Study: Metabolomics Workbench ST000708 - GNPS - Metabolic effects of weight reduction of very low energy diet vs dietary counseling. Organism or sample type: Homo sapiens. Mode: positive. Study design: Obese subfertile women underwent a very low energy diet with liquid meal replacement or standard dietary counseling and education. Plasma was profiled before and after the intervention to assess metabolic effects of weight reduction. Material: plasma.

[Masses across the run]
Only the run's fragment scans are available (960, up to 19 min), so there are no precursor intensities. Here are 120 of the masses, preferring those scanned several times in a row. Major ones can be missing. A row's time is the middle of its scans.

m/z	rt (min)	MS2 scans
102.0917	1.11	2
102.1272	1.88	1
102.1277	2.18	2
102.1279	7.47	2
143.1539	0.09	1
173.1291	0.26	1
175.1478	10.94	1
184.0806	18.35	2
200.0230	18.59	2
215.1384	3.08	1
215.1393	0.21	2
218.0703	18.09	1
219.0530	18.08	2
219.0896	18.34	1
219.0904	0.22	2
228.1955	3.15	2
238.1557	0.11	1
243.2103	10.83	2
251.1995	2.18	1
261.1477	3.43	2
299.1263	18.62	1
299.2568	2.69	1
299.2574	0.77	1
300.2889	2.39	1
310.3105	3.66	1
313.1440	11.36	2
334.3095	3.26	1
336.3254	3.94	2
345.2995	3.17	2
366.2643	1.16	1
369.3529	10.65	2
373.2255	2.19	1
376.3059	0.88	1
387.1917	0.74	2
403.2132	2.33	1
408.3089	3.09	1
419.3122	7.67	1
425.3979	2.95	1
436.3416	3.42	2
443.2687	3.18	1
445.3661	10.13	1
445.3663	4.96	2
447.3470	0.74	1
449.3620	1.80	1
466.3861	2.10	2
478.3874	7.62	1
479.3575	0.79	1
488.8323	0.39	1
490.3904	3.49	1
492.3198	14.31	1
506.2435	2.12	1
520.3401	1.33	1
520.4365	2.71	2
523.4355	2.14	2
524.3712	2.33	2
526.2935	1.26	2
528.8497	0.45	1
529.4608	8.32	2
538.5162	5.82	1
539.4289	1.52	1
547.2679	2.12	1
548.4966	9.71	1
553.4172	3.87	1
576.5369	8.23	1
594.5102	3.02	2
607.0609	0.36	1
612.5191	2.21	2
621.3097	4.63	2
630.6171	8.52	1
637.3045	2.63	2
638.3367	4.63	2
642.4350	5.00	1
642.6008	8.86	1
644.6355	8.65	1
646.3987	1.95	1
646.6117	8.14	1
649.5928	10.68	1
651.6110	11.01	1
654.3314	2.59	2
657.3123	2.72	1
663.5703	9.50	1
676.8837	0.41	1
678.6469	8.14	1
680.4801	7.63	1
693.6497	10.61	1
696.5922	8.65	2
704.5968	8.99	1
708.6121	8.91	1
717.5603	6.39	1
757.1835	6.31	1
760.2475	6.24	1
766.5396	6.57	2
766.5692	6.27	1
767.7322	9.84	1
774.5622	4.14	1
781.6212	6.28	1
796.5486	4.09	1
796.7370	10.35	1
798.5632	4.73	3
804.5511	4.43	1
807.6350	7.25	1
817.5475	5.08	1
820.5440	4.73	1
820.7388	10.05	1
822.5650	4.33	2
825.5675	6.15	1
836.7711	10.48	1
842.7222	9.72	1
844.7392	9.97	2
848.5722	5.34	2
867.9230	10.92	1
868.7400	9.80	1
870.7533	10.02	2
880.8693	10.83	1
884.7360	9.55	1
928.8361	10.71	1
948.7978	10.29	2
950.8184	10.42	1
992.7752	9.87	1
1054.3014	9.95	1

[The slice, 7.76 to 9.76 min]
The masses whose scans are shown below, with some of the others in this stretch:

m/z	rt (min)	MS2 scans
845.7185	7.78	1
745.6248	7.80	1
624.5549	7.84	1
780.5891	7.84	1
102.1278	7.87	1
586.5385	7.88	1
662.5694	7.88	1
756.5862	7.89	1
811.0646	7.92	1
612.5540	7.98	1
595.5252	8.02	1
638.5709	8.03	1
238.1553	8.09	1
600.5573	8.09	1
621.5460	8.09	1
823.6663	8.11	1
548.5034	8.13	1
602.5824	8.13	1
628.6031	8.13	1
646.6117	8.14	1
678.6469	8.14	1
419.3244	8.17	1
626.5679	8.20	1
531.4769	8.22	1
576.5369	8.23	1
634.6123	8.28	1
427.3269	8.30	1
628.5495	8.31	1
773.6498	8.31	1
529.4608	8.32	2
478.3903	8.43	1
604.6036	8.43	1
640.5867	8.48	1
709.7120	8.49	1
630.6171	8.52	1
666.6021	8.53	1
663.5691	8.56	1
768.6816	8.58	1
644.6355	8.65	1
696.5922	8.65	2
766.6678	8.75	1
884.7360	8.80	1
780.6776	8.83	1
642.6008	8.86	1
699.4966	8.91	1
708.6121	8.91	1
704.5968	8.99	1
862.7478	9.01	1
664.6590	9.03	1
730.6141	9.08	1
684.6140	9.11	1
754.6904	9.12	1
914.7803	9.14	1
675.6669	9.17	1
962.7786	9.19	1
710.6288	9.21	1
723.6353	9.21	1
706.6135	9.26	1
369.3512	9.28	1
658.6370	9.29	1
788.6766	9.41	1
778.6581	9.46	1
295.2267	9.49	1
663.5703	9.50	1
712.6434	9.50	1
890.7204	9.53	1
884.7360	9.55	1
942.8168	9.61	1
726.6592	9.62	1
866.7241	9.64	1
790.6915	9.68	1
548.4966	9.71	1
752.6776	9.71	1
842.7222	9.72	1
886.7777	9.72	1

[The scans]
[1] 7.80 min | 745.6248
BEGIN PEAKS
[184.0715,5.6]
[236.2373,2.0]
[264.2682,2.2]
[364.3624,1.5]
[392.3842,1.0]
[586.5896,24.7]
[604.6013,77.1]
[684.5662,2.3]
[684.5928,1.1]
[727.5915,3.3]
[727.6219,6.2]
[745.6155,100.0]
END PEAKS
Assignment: Ion formula C42H86N2O6P+; adduct and structure open.
Fragment ions: 745.6155 precursor | 604.6013 C40H78NO2+ | 586.5896 C40H76NO+

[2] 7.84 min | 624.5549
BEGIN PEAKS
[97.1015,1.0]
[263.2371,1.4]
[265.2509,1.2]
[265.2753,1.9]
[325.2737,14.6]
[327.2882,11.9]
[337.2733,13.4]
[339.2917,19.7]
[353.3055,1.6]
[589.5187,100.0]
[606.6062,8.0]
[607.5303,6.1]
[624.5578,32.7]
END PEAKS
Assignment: Ion formula probably C38H74NO5+.
Fragment ions: 624.5578 precursor | 607.5303 C38H71O5+ (NH3 lost) | 589.5187 C38H69O4+ (H2O + NH3 lost) | 339.2917 C24H37N+• | 337.2733 C21H37O3+ | 327.2882 C20H39O3+ | 325.2737 C20H37O3+

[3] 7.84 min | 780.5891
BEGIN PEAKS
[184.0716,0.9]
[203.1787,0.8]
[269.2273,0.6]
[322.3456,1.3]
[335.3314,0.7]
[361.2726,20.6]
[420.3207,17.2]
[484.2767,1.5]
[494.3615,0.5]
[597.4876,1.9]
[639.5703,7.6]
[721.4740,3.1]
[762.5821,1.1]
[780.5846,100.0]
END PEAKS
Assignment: C45H83NO7P+; most likely C45H82NO7P as [M+H]+. No structure assigned.
Fragment ions: 780.5846 precursor | 762.5821 C45H81NO6P+ (H2O lost) | 639.5703 C43H75O3+ | 420.3207 C22H47NO4P+ | 361.2726 C23H37O3+ | 322.3456 C22H44N+ | 184.0716 C5H15NO4P+

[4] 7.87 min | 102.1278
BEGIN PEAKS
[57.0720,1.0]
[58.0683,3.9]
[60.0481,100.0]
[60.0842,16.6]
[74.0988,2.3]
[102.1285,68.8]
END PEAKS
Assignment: Ion formula probably C6H16N+. Some main peaks are unassigned, so the spectrum may be mixed.

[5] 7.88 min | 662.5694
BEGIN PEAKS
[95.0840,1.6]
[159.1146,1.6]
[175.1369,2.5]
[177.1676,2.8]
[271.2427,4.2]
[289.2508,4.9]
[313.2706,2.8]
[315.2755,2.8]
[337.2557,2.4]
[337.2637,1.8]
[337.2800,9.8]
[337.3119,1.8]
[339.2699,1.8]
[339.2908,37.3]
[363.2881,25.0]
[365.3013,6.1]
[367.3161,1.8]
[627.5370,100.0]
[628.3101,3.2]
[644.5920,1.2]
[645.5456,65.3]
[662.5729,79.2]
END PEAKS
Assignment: Ion formula C41H76NO5+; adduct and structure open.
Fragment ions: 662.5729 precursor | 645.5456 C41H73O5+ (NH3 lost) | 627.5370 C41H71O4+ (H2O + NH3 lost) | 363.2881 C23H39O3+ | 289.2508 C20H33O+ | 271.2427 C20H31+

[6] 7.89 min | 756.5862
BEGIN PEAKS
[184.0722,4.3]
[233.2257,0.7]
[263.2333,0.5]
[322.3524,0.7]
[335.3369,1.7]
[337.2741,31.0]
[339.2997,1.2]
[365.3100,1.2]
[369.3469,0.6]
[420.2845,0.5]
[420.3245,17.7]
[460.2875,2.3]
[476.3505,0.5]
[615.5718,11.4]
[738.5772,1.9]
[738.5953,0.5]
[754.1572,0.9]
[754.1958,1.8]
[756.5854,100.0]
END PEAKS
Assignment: Ion formula C43H83NO7P+; adduct and structure open.
Fragment ions: 756.5854 precursor | 738.5772 C43H81NO6P+ (H2O lost) | 615.5718 C41H75O3+ | 420.3245 C22H47NO4P+ | 337.2741 C21H37O3+ | 184.0722 C5H15NO4P+

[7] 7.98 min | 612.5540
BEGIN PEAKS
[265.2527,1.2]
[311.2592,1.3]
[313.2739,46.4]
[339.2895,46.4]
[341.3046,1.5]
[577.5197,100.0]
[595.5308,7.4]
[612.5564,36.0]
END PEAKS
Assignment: DG 16:0_18:1, C37H70O5, [M+NH4]+; diacylglycerol by its class-specific fragments. Chain lengths come from the fragments; sn-positions and double-bond positions are open.
Fragment ions: 612.5564 precursor | 595.5308 C37H71O5+ (NH3 lost) | 577.5197 C37H69O4+ (H2O + NH3 lost) | 339.2895 C21H39O3+ | 313.2739 C19H37O3+

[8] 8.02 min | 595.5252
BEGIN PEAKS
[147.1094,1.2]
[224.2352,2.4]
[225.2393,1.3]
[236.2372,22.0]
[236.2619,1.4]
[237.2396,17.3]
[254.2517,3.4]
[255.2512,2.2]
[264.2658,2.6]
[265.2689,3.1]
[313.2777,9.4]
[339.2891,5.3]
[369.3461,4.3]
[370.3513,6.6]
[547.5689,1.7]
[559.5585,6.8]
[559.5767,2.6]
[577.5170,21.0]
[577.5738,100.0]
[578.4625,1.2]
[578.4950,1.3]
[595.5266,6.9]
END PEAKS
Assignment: Elutes with scan 7, and the two masses fit one molecule, C37H70O5, as [M+NH4]+ there and [M+H]+ here. That would make the ion C37H71O5+.

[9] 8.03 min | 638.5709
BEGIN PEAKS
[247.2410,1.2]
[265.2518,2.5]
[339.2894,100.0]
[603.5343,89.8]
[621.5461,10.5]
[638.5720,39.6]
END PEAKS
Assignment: [M+NH4]+ of DG 18:1_18:1, C39H72O5 (rule-based lipid annotation).
Fragment ions: 638.5720 precursor | 621.5461 C39H73O5+ (NH3 lost) | 603.5343 C39H71O4+ (H2O + NH3 lost) | 339.2894 C21H39O3+

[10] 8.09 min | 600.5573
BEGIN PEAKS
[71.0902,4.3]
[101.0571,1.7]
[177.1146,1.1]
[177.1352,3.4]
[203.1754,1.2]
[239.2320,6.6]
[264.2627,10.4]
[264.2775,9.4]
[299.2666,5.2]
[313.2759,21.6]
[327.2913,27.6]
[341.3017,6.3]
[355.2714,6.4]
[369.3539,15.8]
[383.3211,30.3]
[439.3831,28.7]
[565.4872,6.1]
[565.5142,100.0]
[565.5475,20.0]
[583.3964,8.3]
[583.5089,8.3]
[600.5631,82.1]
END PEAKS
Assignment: The ion is best explained as C36H74NO5+.
Fragment ions: 565.5142 C36H69O4+ (H2O + NH3 lost) | 327.2913 C23H37N+• | 313.2759 C22H35N+•

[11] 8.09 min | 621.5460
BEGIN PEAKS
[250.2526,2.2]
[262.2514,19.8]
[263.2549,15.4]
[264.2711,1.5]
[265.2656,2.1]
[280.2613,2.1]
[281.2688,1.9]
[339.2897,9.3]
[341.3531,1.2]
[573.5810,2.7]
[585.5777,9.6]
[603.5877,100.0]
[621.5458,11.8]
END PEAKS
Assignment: Appears at about the same time as scan 9, and the two masses fit one molecule, C39H72O5, as [M+NH4]+ there and [M+H]+ here. So this ion is probably C39H73O5+.

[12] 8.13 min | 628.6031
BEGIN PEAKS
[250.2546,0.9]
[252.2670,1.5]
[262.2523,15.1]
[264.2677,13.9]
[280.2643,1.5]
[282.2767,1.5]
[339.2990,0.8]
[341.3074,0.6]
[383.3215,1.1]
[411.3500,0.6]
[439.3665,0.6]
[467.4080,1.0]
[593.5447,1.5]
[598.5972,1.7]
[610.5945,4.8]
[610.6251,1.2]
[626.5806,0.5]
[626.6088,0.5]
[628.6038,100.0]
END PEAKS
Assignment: Ion formula C42H78NO2+; adduct and structure open.
Fragment ions: 628.6038 precursor | 610.5945 C42H76NO+ (H2O lost) | 282.2767 C18H36NO+ | 280.2643 C18H34NO+ | 264.2677 C18H34N+ | 262.2523 C18H32N+ | 252.2670 C17H34N+

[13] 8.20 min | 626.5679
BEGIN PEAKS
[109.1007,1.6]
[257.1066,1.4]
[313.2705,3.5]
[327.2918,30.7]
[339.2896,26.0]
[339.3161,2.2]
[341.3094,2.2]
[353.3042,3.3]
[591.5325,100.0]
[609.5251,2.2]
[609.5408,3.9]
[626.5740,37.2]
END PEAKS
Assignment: Ion formula C38H76NO5+; adduct and structure open.
Fragment ions: 626.5740 precursor | 591.5325 C38H71O4+ (H2O + NH3 lost) | 339.2896 C21H39O3+ | 327.2918 C23H37N+•

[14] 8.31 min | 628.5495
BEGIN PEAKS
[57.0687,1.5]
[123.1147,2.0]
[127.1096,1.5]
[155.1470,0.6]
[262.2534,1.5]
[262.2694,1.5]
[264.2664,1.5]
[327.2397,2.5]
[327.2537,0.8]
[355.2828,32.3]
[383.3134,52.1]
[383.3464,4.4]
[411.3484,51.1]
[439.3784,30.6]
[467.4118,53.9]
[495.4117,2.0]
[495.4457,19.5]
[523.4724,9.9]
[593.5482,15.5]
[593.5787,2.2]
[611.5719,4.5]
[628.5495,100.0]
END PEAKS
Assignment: Ion formula C37H74NO6+; adduct and structure open.
Fragment ions: 628.5495 precursor | 523.4724 C33H63O4+ | 495.4457 C34H57NO+• | 467.4118 C29H55O4+ | 439.3784 C27H51O4+ | 411.3484 C25H47O4+ | 383.3134 C23H43O4+ | 355.2828 C21H39O4+

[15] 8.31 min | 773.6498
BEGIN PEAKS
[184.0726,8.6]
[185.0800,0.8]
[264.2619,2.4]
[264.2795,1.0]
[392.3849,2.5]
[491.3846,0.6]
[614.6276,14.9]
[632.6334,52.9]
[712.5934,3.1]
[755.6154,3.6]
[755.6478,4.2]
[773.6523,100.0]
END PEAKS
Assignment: Ion formula C44H90N2O6P+; adduct and structure open.
Fragment ions: 773.6523 precursor | 632.6334 C42H82NO2+ | 184.0726 C5H15NO4P+

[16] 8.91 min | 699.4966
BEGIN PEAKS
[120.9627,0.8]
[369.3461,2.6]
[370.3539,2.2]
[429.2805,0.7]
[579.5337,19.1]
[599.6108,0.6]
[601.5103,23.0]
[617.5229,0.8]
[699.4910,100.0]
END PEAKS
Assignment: Ion formula C37H73NaO8P+; adduct and structure open.

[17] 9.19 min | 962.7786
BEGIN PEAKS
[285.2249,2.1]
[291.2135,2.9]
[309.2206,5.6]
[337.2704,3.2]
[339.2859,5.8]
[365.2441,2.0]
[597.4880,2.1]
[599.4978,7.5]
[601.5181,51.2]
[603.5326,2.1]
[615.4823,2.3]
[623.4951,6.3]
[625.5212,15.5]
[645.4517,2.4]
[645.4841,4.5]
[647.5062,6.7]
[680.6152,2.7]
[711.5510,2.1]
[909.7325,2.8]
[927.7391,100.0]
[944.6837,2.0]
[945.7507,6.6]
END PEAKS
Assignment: Ion formula probably C59H105NNaO7+. Another ion of the same compound would help confirm this.
Fragment ions: 945.7507 C59H102NaO7+ (NH3 lost) | 645.4841 C41H66NaO4+ | 625.5212 C41H69O4+ | 599.4978 C37H68NaO4+ | 339.2859 C19H40NaO3+

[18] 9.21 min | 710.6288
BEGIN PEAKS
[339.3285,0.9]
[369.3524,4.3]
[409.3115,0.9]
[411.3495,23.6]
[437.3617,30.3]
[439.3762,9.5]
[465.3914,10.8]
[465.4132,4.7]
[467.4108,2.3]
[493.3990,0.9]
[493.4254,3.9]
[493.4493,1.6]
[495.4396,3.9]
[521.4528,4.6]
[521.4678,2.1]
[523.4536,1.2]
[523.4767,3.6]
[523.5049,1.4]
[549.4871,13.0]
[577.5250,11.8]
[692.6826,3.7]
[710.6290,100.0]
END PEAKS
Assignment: Lipid: TG 40:1 (C43H80O6, [M+NH4]+). Sum composition; the individual chains are not resolved.
Fragment ions: 710.6290 precursor | 549.4871 C35H65O4+ | 523.5049 C34H67O3+ | 521.4528 C33H61O4+ | 495.4396 C31H59O4+ | 493.4254 C31H57O4+ | 467.4108 C29H55O4+ | 465.3914 C29H53O4+ | 439.3762 C27H51O4+ | 437.3617 C27H49O4+ | 369.3524 C27H45+

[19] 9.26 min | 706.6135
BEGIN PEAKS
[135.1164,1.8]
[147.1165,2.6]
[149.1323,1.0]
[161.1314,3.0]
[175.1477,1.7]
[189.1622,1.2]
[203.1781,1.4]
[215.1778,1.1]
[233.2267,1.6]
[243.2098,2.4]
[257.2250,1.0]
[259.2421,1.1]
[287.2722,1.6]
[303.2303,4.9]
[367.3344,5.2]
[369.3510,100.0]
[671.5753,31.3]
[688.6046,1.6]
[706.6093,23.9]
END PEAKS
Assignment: [M+NH4]+ of CE 20:4;O, C47H76O3.
Fragment ions: 706.6093 precursor | 671.5753 C47H75O2+ (H2O + NH3 lost) | 369.3510 C27H45+ | 367.3344 C27H43+ | 303.2303 C20H31O2+

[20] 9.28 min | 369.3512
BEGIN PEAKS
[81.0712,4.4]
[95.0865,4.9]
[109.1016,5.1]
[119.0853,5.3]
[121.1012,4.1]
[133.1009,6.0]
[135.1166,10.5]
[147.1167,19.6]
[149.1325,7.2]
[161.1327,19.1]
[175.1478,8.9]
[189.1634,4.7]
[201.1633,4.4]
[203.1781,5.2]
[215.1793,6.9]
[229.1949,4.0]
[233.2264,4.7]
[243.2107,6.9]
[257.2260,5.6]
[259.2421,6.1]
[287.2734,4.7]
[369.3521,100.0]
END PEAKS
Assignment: Ion formula C27H45+; adduct and structure open.
Fragment ions: 369.3521 precursor | 287.2734 C21H35+ (C6H10 lost) | 259.2421 C19H31+ | 257.2260 C19H29+ | 243.2107 C18H27+ | 233.2264 C17H29+ | 229.1949 C17H25+ | 215.1793 C16H23+ | 203.1781 C15H23+ | 201.1633 C15H21+ | 189.1634 C14H21+ | 175.1478 C13H19+ | 161.1327 C12H17+ | 149.1325 C11H17+ | 147.1167 C11H15+ | 135.1166 C10H15+ | 133.1009 C10H13+ | 121.1012 C9H13+ | 119.0853 C9H11+ | 109.1016 C8H13+ | 95.0865 C7H11+

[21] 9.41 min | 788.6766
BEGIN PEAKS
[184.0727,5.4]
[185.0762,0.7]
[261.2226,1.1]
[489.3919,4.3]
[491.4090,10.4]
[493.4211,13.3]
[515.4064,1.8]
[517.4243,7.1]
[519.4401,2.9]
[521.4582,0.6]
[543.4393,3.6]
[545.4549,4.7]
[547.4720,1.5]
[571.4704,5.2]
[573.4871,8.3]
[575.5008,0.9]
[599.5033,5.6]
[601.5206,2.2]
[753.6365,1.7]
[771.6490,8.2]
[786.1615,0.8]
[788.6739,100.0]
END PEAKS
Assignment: Level 3: TG 46:4 | C49H86O6 | [M+NH4]+. Sum composition; the individual chains are not resolved.
Fragment ions: 788.6739 precursor | 771.6490 C49H87O6+ (NH3 lost) | 753.6365 C49H85O5+ (H2O + NH3 lost) | 601.5206 C39H69O4+ | 599.5033 C39H67O4+ | 575.5008 C37H67O4+ | 573.4871 C37H65O4+ | 571.4704 C37H63O4+ | 547.4720 C35H63O4+ | 545.4549 C35H61O4+ | 543.4393 C35H59O4+ | 521.4582 C33H61O4+ | 519.4401 C33H59O4+ | 517.4243 C33H57O4+ | 515.4064 C33H55O4+ | 493.4211 C31H57O4+ | 491.4090 C31H55O4+ | 489.3919 C31H53O4+ | 261.2226 C18H29O+

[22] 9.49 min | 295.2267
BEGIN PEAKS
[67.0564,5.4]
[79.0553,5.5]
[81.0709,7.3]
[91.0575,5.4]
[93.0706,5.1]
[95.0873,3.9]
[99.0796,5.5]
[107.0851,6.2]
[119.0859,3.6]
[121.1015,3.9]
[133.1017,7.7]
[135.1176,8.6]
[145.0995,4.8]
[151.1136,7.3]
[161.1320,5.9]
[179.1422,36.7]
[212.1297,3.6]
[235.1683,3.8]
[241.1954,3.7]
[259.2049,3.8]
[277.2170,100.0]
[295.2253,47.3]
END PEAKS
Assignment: Ion formula C18H31O3+; adduct and structure open.
Fragment ions: 295.2253 precursor | 277.2170 C18H29O2+ (H2O lost) | 179.1422 C12H19O+ | 161.1320 C12H17+ | 135.1176 C10H15+ | 133.1017 C10H13+ | 107.0851 C8H11+ | 99.0796 C6H11O+ | 93.0706 C7H9+ | 81.0709 C6H9+

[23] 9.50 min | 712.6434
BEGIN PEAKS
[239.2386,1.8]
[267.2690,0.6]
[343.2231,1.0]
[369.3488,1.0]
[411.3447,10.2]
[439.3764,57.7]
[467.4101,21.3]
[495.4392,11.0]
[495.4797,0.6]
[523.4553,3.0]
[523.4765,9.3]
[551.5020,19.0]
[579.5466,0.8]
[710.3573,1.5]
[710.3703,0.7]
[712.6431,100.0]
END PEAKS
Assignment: triacylglycerol; TG 40:0; C43H82O6; [M+NH4]+.
Fragment ions: 712.6431 precursor | 551.5020 C35H67O4+ | 495.4392 C31H59O4+ | 467.4101 C29H55O4+ | 439.3764 C27H51O4+ | 411.3447 C25H47O4+

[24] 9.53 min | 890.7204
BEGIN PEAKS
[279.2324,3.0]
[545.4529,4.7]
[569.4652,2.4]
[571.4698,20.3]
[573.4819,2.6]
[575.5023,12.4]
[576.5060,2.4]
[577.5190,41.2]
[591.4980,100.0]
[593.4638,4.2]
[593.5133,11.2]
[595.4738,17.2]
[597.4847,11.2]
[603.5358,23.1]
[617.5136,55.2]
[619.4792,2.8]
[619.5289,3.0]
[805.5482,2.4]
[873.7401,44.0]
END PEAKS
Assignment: Ion formula probably C57H96NO6+.
Fragment ions: 617.5136 C39H69O5+ | 603.5358 C39H71O4+ | 597.4847 C39H65O4+ | 595.4738 C39H63O4+ | 593.5133 C37H69O5+ | 591.4980 C37H67O5+ | 577.5190 C37H69O4+ | 575.5023 C37H67O4+ | 571.4698 C37H63O4+ | 545.4529 C35H61O4+

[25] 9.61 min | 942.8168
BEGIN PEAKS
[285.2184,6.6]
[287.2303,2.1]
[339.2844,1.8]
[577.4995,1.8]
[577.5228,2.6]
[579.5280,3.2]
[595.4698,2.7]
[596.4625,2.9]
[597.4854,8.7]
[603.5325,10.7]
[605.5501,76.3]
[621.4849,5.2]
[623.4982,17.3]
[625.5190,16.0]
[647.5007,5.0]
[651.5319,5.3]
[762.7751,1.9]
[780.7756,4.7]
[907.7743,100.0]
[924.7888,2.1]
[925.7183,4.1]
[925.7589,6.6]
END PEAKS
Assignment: Ion formula probably C59H108NO7+.
Fragment ions: 907.7743 C59H103O6+ (H2O + NH3 lost) | 780.7756 C50H102NO4+ | 625.5190 C41H69O4+ | 605.5501 C39H73O4+ | 603.5325 C39H71O4+ | 597.4854 C39H65O4+

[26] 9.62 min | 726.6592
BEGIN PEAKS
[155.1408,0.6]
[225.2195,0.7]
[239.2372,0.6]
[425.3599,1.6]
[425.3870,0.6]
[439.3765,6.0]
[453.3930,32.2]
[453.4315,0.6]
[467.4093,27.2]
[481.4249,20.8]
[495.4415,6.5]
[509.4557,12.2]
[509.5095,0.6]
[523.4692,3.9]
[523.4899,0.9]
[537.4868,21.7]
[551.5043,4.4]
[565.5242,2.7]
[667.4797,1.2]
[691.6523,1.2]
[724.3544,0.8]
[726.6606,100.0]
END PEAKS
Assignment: Lipid: TG 41:0 (C44H84O6, [M+NH4]+).
Fragment ions: 726.6606 precursor | 551.5043 C35H67O4+ | 537.4868 C34H65O4+ | 523.4692 C33H63O4+ | 509.4557 C32H61O4+ | 495.4415 C31H59O4+ | 481.4249 C30H57O4+ | 467.4093 C29H55O4+ | 453.3930 C28H53O4+ | 439.3765 C27H51O4+ | 425.3599 C26H49O4+

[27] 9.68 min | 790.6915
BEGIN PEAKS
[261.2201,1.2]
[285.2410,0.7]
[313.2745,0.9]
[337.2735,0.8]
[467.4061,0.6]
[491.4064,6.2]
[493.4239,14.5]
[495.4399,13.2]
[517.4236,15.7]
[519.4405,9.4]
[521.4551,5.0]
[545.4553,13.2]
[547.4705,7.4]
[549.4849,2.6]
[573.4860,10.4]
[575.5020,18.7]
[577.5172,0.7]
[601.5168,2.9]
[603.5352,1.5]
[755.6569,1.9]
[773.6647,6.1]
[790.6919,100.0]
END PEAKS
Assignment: triacylglycerol; TG 46:3; C49H88O6; [M+NH4]+. Sum composition; the individual chains are not resolved.
Fragment ions: 790.6919 precursor | 773.6647 C49H89O6+ (NH3 lost) | 755.6569 C49H87O5+ (H2O + NH3 lost) | 603.5352 C39H71O4+ | 601.5168 C39H69O4+ | 575.5020 C37H67O4+ | 573.4860 C37H65O4+ | 549.4849 C35H65O4+ | 547.4705 C35H63O4+ | 545.4553 C35H61O4+ | 521.4551 C33H61O4+ | 519.4405 C33H59O4+ | 517.4236 C33H57O4+ | 495.4399 C31H59O4+ | 493.4239 C31H57O4+ | 491.4064 C31H55O4+ | 337.2735 C21H37O3+ | 313.2745 C19H37O3+ | 261.2201 C18H29O+

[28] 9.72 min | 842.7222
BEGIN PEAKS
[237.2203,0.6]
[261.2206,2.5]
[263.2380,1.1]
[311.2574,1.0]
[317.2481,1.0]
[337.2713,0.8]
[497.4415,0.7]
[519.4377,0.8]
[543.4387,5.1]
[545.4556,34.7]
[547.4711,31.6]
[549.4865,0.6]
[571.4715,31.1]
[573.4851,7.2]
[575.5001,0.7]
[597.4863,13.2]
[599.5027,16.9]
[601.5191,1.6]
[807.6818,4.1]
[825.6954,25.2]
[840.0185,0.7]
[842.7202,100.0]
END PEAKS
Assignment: Lipid: TG 50:5 (C53H92O6, [M+NH4]+). Only the total of carbons and double bonds is known.
Fragment ions: 842.7202 precursor | 825.6954 C53H93O6+ (NH3 lost) | 807.6818 C53H91O5+ (H2O + NH3 lost) | 601.5191 C39H69O4+ | 599.5027 C39H67O4+ | 597.4863 C39H65O4+ | 573.4851 C37H65O4+ | 571.4715 C37H63O4+ | 547.4711 C35H63O4+ | 545.4556 C35H61O4+ | 543.4387 C35H59O4+ | 261.2206 C18H29O+

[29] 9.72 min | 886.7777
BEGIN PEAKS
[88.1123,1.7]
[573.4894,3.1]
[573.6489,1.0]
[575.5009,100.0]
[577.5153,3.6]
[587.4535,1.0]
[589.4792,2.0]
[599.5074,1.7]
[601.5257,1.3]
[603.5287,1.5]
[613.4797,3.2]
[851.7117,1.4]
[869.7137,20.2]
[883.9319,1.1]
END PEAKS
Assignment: C56H104NO6+; most likely C56H100O6 as [M+NH4]+. No structure assigned. Likely class: Glycerolipids.
Fragment ions: 575.5009 C37H67O4+

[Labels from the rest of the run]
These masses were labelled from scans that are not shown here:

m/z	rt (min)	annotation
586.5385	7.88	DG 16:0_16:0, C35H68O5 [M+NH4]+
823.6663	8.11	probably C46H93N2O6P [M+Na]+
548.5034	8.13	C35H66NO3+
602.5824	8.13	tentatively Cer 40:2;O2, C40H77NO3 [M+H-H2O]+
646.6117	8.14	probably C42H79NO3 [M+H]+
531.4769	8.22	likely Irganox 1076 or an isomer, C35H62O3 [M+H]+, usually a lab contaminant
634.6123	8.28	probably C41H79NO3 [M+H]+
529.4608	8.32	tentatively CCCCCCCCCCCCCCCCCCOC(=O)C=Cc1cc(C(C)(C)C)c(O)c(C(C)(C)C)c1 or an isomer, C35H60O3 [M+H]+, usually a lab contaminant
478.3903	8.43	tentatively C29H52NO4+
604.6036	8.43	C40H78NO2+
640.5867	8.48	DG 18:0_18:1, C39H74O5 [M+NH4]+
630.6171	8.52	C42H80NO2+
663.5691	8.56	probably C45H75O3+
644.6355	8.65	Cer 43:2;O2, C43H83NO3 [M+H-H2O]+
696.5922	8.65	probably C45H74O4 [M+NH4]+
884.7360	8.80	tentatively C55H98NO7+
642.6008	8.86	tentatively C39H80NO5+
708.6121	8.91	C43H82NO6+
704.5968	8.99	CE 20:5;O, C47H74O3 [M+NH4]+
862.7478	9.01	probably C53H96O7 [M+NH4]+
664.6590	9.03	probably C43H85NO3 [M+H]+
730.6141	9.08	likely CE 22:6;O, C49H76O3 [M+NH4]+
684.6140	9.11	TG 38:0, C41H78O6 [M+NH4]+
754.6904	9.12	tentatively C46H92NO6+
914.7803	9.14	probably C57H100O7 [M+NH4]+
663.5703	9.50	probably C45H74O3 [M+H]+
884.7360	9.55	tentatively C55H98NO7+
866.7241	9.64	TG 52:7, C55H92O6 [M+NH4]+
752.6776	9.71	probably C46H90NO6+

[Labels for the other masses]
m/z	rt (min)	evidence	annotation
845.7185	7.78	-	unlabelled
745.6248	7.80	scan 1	C42H86N2O6P+
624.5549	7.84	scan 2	tentatively C38H74NO5+
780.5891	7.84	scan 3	probably C45H82NO7P [M+H]+
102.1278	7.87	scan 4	tentatively C6H16N+ (the spectrum may be mixed)
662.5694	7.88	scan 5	C41H76NO5+
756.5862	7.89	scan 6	C43H83NO7P+
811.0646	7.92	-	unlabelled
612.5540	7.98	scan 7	DG 16:0_18:1, C37H70O5 [M+NH4]+
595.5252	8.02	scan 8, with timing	probably [M+H]+ of the molecule that gives 612.5540 (DG 16:0_18:1)
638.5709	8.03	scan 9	DG 18:1_18:1, C39H72O5 [M+NH4]+
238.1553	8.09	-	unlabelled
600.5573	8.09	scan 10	C36H74NO5+
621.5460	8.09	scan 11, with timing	probably [M+H]+ of the molecule that gives 638.5709 (DG 18:1_18:1)
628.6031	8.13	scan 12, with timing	probably [M+H-H2O]+ of the molecule that gives 646.6117 (C42H79NO3)
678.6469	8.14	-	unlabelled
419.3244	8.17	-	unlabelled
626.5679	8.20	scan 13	C38H76NO5+
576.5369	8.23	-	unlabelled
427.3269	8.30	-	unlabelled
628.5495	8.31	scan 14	C37H74NO6+
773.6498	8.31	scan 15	C44H90N2O6P+
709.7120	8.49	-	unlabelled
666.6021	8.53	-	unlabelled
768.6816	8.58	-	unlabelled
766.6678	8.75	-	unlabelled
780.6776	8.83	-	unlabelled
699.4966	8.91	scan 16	probably C37H73NaO8P+
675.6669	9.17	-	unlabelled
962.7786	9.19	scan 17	tentatively C59H105NNaO7+
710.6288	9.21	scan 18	TG 40:1, C43H80O6 [M+NH4]+
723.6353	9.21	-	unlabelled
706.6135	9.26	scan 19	CE 20:4;O, C47H76O3 [M+NH4]+
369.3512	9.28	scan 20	C27H45+
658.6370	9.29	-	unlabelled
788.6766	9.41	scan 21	TG 46:4, C49H86O6 [M+NH4]+
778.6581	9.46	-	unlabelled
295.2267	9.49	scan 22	C18H31O3+
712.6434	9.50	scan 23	TG 40:0, C43H82O6 [M+NH4]+
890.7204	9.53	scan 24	tentatively C57H96NO6+
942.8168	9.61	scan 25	tentatively C59H108NO7+
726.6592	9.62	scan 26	TG 41:0, C44H84O6 [M+NH4]+
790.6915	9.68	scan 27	TG 46:3, C49H88O6 [M+NH4]+
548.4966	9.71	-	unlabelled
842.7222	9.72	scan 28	TG 50:5, C53H92O6 [M+NH4]+
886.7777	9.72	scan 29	probably C56H100O6 [M+NH4]+

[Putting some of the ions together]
- At 7.98 min, 2 masses probably come from one molecule, DG 16:0_18:1 (C37H70O5): 612.5540 [M+NH4]+ and 595.5252 [M+H]+.
- At 8.03 min, 2 masses probably come from one molecule, DG 18:1_18:1 (C39H72O5): 638.5709 [M+NH4]+ and 621.5460 [M+H]+.
- At 8.14 min, 2 masses probably come from one molecule, C42H79NO3: 646.6117 [M+H]+ and 628.6031 [M+H-H2O]+.